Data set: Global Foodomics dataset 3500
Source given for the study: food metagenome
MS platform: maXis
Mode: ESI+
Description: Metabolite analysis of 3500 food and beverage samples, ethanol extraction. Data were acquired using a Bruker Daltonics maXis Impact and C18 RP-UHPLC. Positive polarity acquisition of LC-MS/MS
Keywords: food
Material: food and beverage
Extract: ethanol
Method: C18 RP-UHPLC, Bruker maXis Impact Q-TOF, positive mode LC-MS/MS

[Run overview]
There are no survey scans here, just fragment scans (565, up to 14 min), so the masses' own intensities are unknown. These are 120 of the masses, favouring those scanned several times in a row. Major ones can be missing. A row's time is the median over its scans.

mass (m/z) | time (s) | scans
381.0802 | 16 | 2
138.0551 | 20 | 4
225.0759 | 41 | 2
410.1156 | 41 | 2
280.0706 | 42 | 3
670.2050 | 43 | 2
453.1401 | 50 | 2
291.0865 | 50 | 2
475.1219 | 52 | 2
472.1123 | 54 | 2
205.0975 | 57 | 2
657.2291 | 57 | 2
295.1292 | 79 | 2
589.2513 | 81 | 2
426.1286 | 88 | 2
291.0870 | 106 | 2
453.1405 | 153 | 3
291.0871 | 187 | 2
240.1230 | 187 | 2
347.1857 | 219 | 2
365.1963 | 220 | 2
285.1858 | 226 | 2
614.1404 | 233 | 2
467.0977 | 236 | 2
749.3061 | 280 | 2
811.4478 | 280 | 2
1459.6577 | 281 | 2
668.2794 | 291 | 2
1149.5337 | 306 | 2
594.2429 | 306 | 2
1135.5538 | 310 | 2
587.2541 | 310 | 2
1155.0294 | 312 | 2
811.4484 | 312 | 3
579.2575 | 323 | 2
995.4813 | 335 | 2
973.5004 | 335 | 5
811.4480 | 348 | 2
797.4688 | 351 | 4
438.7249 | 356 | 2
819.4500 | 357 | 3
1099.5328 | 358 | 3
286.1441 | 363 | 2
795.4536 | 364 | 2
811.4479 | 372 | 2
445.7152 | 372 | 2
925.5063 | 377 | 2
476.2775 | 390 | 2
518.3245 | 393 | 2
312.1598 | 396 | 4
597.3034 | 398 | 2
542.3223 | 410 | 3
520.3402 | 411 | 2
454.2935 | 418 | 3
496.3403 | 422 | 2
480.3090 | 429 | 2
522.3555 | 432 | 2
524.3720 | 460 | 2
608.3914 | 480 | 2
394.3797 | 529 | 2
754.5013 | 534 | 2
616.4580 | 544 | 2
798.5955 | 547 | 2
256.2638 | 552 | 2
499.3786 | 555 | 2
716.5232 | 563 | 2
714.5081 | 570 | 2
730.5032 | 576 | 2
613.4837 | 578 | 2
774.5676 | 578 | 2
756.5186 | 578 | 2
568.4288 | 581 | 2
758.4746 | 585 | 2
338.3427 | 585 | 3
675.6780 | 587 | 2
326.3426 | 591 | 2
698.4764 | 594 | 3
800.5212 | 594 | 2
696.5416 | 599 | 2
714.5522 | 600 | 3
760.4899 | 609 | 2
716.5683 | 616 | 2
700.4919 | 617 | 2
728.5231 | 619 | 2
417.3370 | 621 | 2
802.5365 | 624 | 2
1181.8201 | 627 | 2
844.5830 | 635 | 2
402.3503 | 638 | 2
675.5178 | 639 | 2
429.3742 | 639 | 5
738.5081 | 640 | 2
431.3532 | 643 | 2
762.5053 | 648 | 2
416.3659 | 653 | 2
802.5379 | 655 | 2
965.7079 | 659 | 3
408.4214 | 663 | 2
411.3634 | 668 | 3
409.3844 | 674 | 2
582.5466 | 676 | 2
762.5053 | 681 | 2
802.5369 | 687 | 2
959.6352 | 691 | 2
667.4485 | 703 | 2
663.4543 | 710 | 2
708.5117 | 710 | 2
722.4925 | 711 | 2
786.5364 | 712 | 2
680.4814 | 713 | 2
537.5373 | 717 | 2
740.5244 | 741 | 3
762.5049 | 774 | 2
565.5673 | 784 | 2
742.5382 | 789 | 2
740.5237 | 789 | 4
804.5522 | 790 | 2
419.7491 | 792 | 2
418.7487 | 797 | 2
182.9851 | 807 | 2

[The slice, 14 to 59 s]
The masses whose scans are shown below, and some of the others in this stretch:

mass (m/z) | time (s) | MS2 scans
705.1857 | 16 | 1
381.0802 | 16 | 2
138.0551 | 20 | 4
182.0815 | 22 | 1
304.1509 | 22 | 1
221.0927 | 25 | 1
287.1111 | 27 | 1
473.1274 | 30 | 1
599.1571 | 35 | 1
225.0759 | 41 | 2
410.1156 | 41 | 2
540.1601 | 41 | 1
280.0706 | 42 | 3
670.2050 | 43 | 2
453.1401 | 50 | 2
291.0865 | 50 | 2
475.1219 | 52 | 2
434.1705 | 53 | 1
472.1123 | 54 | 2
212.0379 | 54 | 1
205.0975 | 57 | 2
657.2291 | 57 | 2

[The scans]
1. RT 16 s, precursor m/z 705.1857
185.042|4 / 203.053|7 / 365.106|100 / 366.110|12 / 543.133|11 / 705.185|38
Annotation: Best ion formula, uncertain: C27H38NaO20+. A better scan would help confirm this. (p = 0.87).
Peaks:
  705.185: C27H38NaO20+ (precursor)
  543.133: C21H28NaO15+
  365.106: C12H22NaO11+
  203.053: C6H12NaO6+
  185.042: C6H10NaO5+

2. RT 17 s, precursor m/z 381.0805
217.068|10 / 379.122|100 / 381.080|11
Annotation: Best ion formula, uncertain: C15H18NaO10+. A better scan would help confirm this. Much of the strong signal is not assigned to this ion.

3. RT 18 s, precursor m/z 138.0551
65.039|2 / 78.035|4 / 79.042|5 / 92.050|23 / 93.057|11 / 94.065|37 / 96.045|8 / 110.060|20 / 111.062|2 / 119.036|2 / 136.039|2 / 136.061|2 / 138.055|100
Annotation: Ion formula C7H8NO2+; adduct and structure open. (p = 1.00). Likely class: Pyridines and derivatives.
Peaks:
  138.055: C7H8NO2+ (precursor)
  110.060: C6H8NO+ (CO lost)
  96.045: C5H6NO+ (C2H2O lost)
  94.065: C6H8N+ (CO2 lost)
  93.057: C6H7N+•
  92.050: C6H6N+ (CH2O2 lost)
  79.042: C5H5N+•
  65.039: C5H5+ (C2H3NO2 lost)

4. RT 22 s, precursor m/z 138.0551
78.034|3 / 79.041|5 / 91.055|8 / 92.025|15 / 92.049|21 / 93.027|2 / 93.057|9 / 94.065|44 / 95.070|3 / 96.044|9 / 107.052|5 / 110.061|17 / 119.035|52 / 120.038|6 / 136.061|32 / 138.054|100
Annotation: Ion formula C7H8NO2+; adduct and structure open. (p = 1.00). Likely class: Pyridines and derivatives.
Peaks:
  138.054: C7H8NO2+ (precursor)
  110.061: C6H8NO+ (CO lost)
  96.044: C5H6NO+ (C2H2O lost)
  94.065: C6H8N+ (CO2 lost)
  93.057: C6H7N+•
  92.049: C6H6N+ (CH2O2 lost)
  92.025: C6H4O+•
  79.041: C5H5N+•
  78.034: C5H4N+ (C2H4O2 lost)

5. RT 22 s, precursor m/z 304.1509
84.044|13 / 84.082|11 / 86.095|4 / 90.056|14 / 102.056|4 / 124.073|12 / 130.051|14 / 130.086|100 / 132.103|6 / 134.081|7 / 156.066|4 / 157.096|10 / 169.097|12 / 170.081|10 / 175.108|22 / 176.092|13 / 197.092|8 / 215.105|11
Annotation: Likely formula C12H21N3O6 ([M+H]+, ion C12H22N3O6+). (p = 0.98). Likely class: Carboxylic acids and derivatives.
Peaks:
  215.105: C12H13N3O+•
  197.092: C9H13N2O3+
  176.092: C7H14NO4+
  175.108: C7H15N2O3+
  170.081: C8H12NO3+
  169.097: C8H13N2O2+
  156.066: C7H10NO3+
  134.081: C5H12NO3+
  130.086: C6H12NO2+
  130.051: C5H8NO3+
  102.056: C4H8NO2+
  90.056: C3H8NO2+
  84.082: C5H10N+
  84.044: C4H6NO+

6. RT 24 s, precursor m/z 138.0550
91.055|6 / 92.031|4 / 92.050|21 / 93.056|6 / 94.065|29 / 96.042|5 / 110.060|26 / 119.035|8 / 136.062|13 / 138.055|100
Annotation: Ion formula C7H8NO2+; adduct and structure open. (p = 0.98). Likely class: Pyridines and derivatives. A better scan would help confirm this.
Peaks:
  138.055: C7H8NO2+ (precursor)
  110.060: C6H8NO+ (CO lost)
  94.065: C6H8N+ (CO2 lost)
  92.050: C6H6N+ (CH2O2 lost)

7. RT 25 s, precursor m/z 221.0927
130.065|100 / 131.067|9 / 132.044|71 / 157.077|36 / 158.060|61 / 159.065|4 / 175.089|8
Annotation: Likely formula C11H12N2O3 ([M+H]+, ion C11H13N2O3+). (p = 0.99). Likely class: Indoles and derivatives.
Peaks:
  158.060: C10H8NO+ (CH5NO2 lost)
  157.077: C10H9N2+ (CH2O2 + H2O lost)
  132.044: C8H6NO+ (C3H7NO2 lost)
  130.065: C9H8N+ (C2H5NO3 lost)
Possible structures for C11H12N2O3 [M+H]+ (probability):
  0.39 Oxindolylalanine, NC(CC1C(=O)Nc2ccccc21)C(=O)O
  0.05 2-amino-3-(3-hydroxyindol-3-yl)propanoic acid, NC(CC1(O)C=Nc2ccccc21)C(=O)O
  0.04 2-(3-amino-2-oxo-3,4-dihydro-1H-quinolin-4-yl)acetic acid, NC1C(=O)Nc2ccccc2C1CC(=O)O
  0.03 NC1CC2(O)C(O)c3ccccc3N2C1=O (in silico)
  0.49 not listed

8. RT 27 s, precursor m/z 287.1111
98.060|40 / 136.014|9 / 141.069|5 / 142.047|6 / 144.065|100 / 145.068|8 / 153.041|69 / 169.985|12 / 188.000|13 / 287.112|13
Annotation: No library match. No formula scored well. Low-mass fragments fit 144.065 C6H10NO3+, 98.060 C5H8NO+.

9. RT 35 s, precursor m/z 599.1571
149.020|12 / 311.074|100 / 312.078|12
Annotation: Ion formula C24H32NaO16+; adduct and structure open. (p = 0.98).
Peaks:
  311.074: C12H16NaO8+
  149.020: C6H6NaO3+

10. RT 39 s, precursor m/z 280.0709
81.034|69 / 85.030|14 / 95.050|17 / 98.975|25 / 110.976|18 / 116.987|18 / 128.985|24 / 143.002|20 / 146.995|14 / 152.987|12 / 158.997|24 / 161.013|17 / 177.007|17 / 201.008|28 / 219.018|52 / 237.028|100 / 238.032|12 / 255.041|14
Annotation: Reads as metal adduct ion. (p = 0.58)

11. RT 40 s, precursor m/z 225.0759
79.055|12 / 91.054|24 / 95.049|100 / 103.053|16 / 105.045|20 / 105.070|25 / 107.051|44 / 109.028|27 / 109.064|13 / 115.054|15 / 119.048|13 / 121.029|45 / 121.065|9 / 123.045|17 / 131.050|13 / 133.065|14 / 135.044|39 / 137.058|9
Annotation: Likely formula C11H12O5 ([M+H]+, ion C11H13O5+). (p = 0.75).
Peaks:
  135.044: C8H7O2+ (C3H6O3 lost)
  133.065: C9H9O+ (C2H4O4 lost)
  131.050: C9H7O+ (C2H6O4 lost)
  123.045: C7H7O2+
  121.065: C8H9O+
  121.029: C7H5O2+
  115.054: C9H7+
  109.064: C7H9O+
  109.028: C6H5O2+
  105.070: C8H9+
  103.053: C8H7+
  95.049: C6H7O+
  91.054: C7H7+
  79.055: C6H7+

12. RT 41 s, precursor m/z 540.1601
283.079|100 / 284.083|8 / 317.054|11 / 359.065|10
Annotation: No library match. Candidate ion formulas, none certain: C24H27N3NaO10+ 0.39.

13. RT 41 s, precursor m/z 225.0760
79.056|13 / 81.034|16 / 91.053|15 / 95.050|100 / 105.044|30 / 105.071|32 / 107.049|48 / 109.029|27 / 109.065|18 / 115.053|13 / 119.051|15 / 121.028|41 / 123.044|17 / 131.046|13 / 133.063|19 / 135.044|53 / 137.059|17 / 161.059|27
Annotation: Likely formula C11H12O5 ([M+H]+, ion C11H13O5+). (p = 0.75).
Peaks:
  137.059: C8H9O2+ (C3H4O3 lost)
  135.044: C8H7O2+ (C3H6O3 lost)
  123.044: C7H7O2+
  121.028: C7H5O2+
  115.053: C9H7+
  109.065: C7H9O+
  109.029: C6H5O2+
  107.049: C7H7O+
  105.071: C8H9+
  95.050: C6H7O+
  81.034: C5H5O+

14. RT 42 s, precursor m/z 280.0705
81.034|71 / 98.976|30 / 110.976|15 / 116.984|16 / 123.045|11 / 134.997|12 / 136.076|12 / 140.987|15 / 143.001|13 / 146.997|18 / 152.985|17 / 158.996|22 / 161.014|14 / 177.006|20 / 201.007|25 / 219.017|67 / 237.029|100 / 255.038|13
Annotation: Reads as metal adduct ion. (p = 0.58)

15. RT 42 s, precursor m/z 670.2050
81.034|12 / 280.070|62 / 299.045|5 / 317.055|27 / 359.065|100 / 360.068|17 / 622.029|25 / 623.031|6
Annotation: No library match. Candidate ion formulas, none certain: C35H32N3O11+ 0.09. Low-mass fragments fit 81.034 C5H5O+.

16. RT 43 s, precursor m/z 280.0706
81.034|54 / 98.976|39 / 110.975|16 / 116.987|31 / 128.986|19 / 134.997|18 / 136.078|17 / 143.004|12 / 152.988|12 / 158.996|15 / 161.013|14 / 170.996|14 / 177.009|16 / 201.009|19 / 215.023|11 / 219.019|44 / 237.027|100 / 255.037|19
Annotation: Reads as metal adduct ion. (p = 0.58)

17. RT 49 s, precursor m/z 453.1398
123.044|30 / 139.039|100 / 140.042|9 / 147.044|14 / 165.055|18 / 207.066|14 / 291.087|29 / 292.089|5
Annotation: Tentatively Catechin 7-O-glucopyranoside, OCC1OC(Oc2cc(O)c3c(c2)OC(c2ccc(O)c(O)c2)C(O)C3)C(O)C(O)C1O or a related isomer (C21H24O11, [M+H]+). (p = 0.53). Likely class: Flavonoids.
Peaks:
  291.087: C15H15O6+
  207.066: C11H11O4+
  165.055: C9H9O3+
  147.044: C9H7O2+
  139.039: C7H7O3+
  123.044: C7H7O2+
Possible structures for C21H24O11 [M+H]+ (probability):
  0.32 Catechin 7-O-glucopyranoside, OCC1OC(Oc2cc(O)c3c(c2)OC(c2ccc(O)c(O)c2)C(O)C3)C(O)C(O)C1O
  0.17 Catechin-5-O-glucoside, OCC1OC(Oc2cc(O)cc3c2CC(O)C(c2ccc(O)c(O)c2)O3)C(O)C(O)C1O
  0.07 Catechin 4'-O-glucopyranoside, OCC1OC(Oc2ccc(C3Oc4cc(O)cc(O)c4CC3O)cc2O)C(O)C(O)C1O
  0.05 Catechin 3'-glucoside, OCC1OC(Oc2cc(C3Oc4cc(O)cc(O)c4CC3O)ccc2O)C(O)C(O)C1O
  0.39 not listed

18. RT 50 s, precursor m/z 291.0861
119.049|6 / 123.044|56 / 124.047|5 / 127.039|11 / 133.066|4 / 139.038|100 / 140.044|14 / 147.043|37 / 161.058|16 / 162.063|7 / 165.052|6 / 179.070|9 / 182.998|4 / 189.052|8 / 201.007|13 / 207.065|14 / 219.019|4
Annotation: C15H14O6, seen as [M+H]+. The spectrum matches epicatechin, Oc1cc(O)c2c(c1)OC(c1ccc(O)c(O)c1)C(O)C2 (MSI level 2). Could also be 3`,4,4`,5,7-Pentahydroxyflavan (Oc1cc(O)c2c(c1)OC(c1ccc(O)c(O)c1)CC2O). Compound class: Phenylpropanoids and polyketides > Flavonoids.
Peaks:
  207.065: C11H11O4+ (C4H4O2 lost)
  179.070: C10H11O3+
  139.038: C7H7O3+
  127.039: C6H7O3+
  123.044: C7H7O2+
  119.049: C8H7O+

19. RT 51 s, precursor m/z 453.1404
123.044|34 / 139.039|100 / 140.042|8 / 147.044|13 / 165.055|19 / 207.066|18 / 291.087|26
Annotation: Tentatively Catechin 7-O-glucopyranoside, OCC1OC(Oc2cc(O)c3c(c2)OC(c2ccc(O)c(O)c2)C(O)C3)C(O)C(O)C1O or a related isomer (C21H24O11, [M+H]+). (p = 0.53). Likely class: Flavonoids.
Peaks:
  291.087: C15H15O6+
  207.066: C11H11O4+
  165.055: C9H9O3+
  147.044: C9H7O2+
  139.039: C7H7O3+
  123.044: C7H7O2+
Possible structures for C21H24O11 [M+H]+ (probability):
  0.32 Catechin 7-O-glucopyranoside, OCC1OC(Oc2cc(O)c3c(c2)OC(c2ccc(O)c(O)c2)C(O)C3)C(O)C(O)C1O
  0.17 Catechin-5-O-glucoside, OCC1OC(Oc2cc(O)cc3c2CC(O)C(c2ccc(O)c(O)c2)O3)C(O)C(O)C1O
  0.07 Catechin 4'-O-glucopyranoside, OCC1OC(Oc2ccc(C3Oc4cc(O)cc(O)c4CC3O)cc2O)C(O)C(O)C1O
  0.05 Catechin 3'-glucoside, OCC1OC(Oc2cc(C3Oc4cc(O)cc(O)c4CC3O)ccc2O)C(O)C(O)C1O
  0.39 not listed

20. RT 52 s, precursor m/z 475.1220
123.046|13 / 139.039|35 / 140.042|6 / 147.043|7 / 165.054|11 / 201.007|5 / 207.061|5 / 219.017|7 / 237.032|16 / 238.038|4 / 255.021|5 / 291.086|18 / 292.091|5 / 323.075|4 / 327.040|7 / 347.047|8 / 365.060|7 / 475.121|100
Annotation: Elutes with scan 17, and the two masses fit one molecule, C21H24O11, as [M+H]+ there and [M+Na]+ here. Tentatively Catechin 7-O-glucopyranoside, OCC1OC(Oc2cc(O)c3c(c2)OC(c2ccc(O)c(O)c2)C(O)C3)C(O)C(O)C1O or a related isomer (C21H24O11, [M+Na]+). (p = 0.52).
Peaks:
  475.121: C21H24NaO11+ (precursor)
  291.086: C15H15O6+
  165.054: C9H9O3+
  147.043: C9H7O2+
  139.039: C7H7O3+
Possible structures for C21H24O11 [M+Na]+ (probability):
  0.31 Catechin 7-O-glucopyranoside, OCC1OC(Oc2cc(O)c3c(c2)OC(c2ccc(O)c(O)c2)C(O)C3)C(O)C(O)C1O
  0.14 Catechin-5-O-glucoside, OCC1OC(Oc2cc(O)cc3c2CC(O)C(c2ccc(O)c(O)c2)O3)C(O)C(O)C1O
  0.07 Catechin 3-O-glucose, OCC1OC(OC2Cc3c(O)cc(O)cc3OC2c2ccc(O)c(O)c2)C(O)C(O)C1O
  0.48 not listed

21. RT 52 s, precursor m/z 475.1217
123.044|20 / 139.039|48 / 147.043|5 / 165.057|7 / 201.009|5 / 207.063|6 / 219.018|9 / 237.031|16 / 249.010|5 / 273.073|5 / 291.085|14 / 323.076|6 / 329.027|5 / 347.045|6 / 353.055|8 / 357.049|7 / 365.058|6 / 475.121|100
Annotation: Elutes with scan 17, and the two masses fit one molecule, C21H24O11, as [M+H]+ there and [M+Na]+ here. Tentatively Catechin 7-O-glucopyranoside, OCC1OC(Oc2cc(O)c3c(c2)OC(c2ccc(O)c(O)c2)C(O)C3)C(O)C(O)C1O or a related isomer (C21H24O11, [M+Na]+). A better scan would help confirm this. (p = 0.51).
Peaks:
  475.121: C21H24NaO11+ (precursor)
  329.027: C14H10NaO8+
  323.076: C15H15O8+
  273.073: C13H14NaO5+
  207.063: C9H12NaO4+
  139.039: C7H7O3+
  123.044: C7H7O2+
Possible structures for C21H24O11 [M+Na]+ (probability):
  0.25 Catechin 7-O-glucopyranoside, OCC1OC(Oc2cc(O)c3c(c2)OC(c2ccc(O)c(O)c2)C(O)C3)C(O)C(O)C1O
  0.11 Catechin-5-O-glucoside, OCC1OC(Oc2cc(O)cc3c2CC(O)C(c2ccc(O)c(O)c2)O3)C(O)C(O)C1O
  0.06 Catechin 3-O-glucose, OCC1OC(OC2Cc3c(O)cc(O)cc3OC2c2ccc(O)c(O)c2)C(O)C(O)C1O
  0.58 not listed

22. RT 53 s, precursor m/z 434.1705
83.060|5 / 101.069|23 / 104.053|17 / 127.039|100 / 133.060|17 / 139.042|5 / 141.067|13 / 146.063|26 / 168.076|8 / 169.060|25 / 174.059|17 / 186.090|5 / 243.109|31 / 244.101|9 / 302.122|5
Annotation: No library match. No formula scored well. Low-mass fragments fit 168.076 C7H10N3O2+, 127.039 C6H7O3+, 83.060 C4H7N2+.

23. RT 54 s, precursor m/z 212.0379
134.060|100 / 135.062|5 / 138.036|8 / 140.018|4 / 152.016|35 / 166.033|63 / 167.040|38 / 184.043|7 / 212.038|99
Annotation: Ion formula C9H10NO3S+; adduct and structure open. (p = 0.99).
Peaks:
  212.038: C9H10NO3S+ (precursor)
  184.043: C8H10NO2S+ (CO lost)
  167.040: C8H9NOS+•
  166.033: C8H8NOS+ (CH2O2 lost)
  152.016: C7H6NOS+ (C2H4O2 lost)
  134.060: C8H8NO+ (CH2O2S lost)
Possible structures for C9H9NO3S [M+H]+ (probability):
  0.44 O=C(O)C1CSc2cc(O)ccc2N1
  0.13 Cc1ccc(O)c2[n+]1C(C(=O)[O-])CS2
  0.43 not listed

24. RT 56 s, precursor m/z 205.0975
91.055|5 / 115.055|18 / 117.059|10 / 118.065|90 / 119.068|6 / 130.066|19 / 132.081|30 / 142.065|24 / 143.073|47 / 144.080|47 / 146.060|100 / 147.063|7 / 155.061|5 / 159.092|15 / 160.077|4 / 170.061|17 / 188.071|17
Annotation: Tryptophan, C11H12N2O2, [M+H]+, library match (level 2). SMILES NC(Cc1c[nH]c2ccccc12)C(=O)O. Belongs to Indoles and derivatives.
Peaks:
  188.071: C11H10NO2+ (NH3 lost)
  170.061: C11H8NO+ (H2O + NH3 lost)
  159.092: C10H11N2+ tryptophan immonium
  146.060: C9H8NO+ (C2H5NO lost)
  144.080: C10H10N+ (CH3NO2 lost)
  143.073: C10H9N+•
  142.065: C10H8N+ (CH5NO2 lost)
  132.081: C9H10N+ (piece *Cc1c[nH]c2ccccc12)
  130.066: C9H8N+ indolylmethyl (quinolinium)
  118.065: C8H8N+ (piece *c1c[nH]c2ccccc12)
  115.055: C9H7+ (C2H6N2O2 lost)
  91.055: C7H7+

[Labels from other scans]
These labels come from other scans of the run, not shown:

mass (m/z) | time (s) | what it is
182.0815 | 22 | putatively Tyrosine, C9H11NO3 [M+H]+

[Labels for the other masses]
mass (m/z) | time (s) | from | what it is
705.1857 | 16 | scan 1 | tentatively C27H38NaO20+
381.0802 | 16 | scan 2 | tentatively C15H18NaO10+ (the spectrum may be mixed)
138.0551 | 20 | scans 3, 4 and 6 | C7H8NO2+
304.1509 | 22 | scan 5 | probably C12H21N3O6 [M+H]+
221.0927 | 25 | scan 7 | probably C11H12N2O3 [M+H]+
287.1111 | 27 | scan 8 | unassigned
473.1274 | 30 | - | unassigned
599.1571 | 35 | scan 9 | C24H32NaO16+
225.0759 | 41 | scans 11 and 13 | probably C11H12O5 [M+H]+
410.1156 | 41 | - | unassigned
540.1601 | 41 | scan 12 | unassigned
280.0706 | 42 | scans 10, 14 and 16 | probably a metal adduct ion
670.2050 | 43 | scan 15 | unassigned
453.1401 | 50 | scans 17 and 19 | tentatively Catechin 7-O-glucopyranoside or an isomer, C21H24O11 [M+H]+
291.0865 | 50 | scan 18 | putatively epicatechin or an isomer, C15H14O6 [M+H]+
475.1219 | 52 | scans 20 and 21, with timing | probably [M+Na]+ of the molecule that gives 453.1401 (tentatively Catechin 7-O-glucopyranoside or an isomer)
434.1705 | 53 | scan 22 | unassigned
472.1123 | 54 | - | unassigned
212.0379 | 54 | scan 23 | C9H10NO3S+
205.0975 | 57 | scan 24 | putatively Tryptophan, C11H12N2O2 [M+H]+
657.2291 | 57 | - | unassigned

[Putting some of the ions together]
- At 50 s, 2 masses probably come from one molecule, tentatively Catechin 7-O-glucopyranoside or an isomer (C21H24O11): 453.1401 [M+H]+ and 475.1219 [M+Na]+.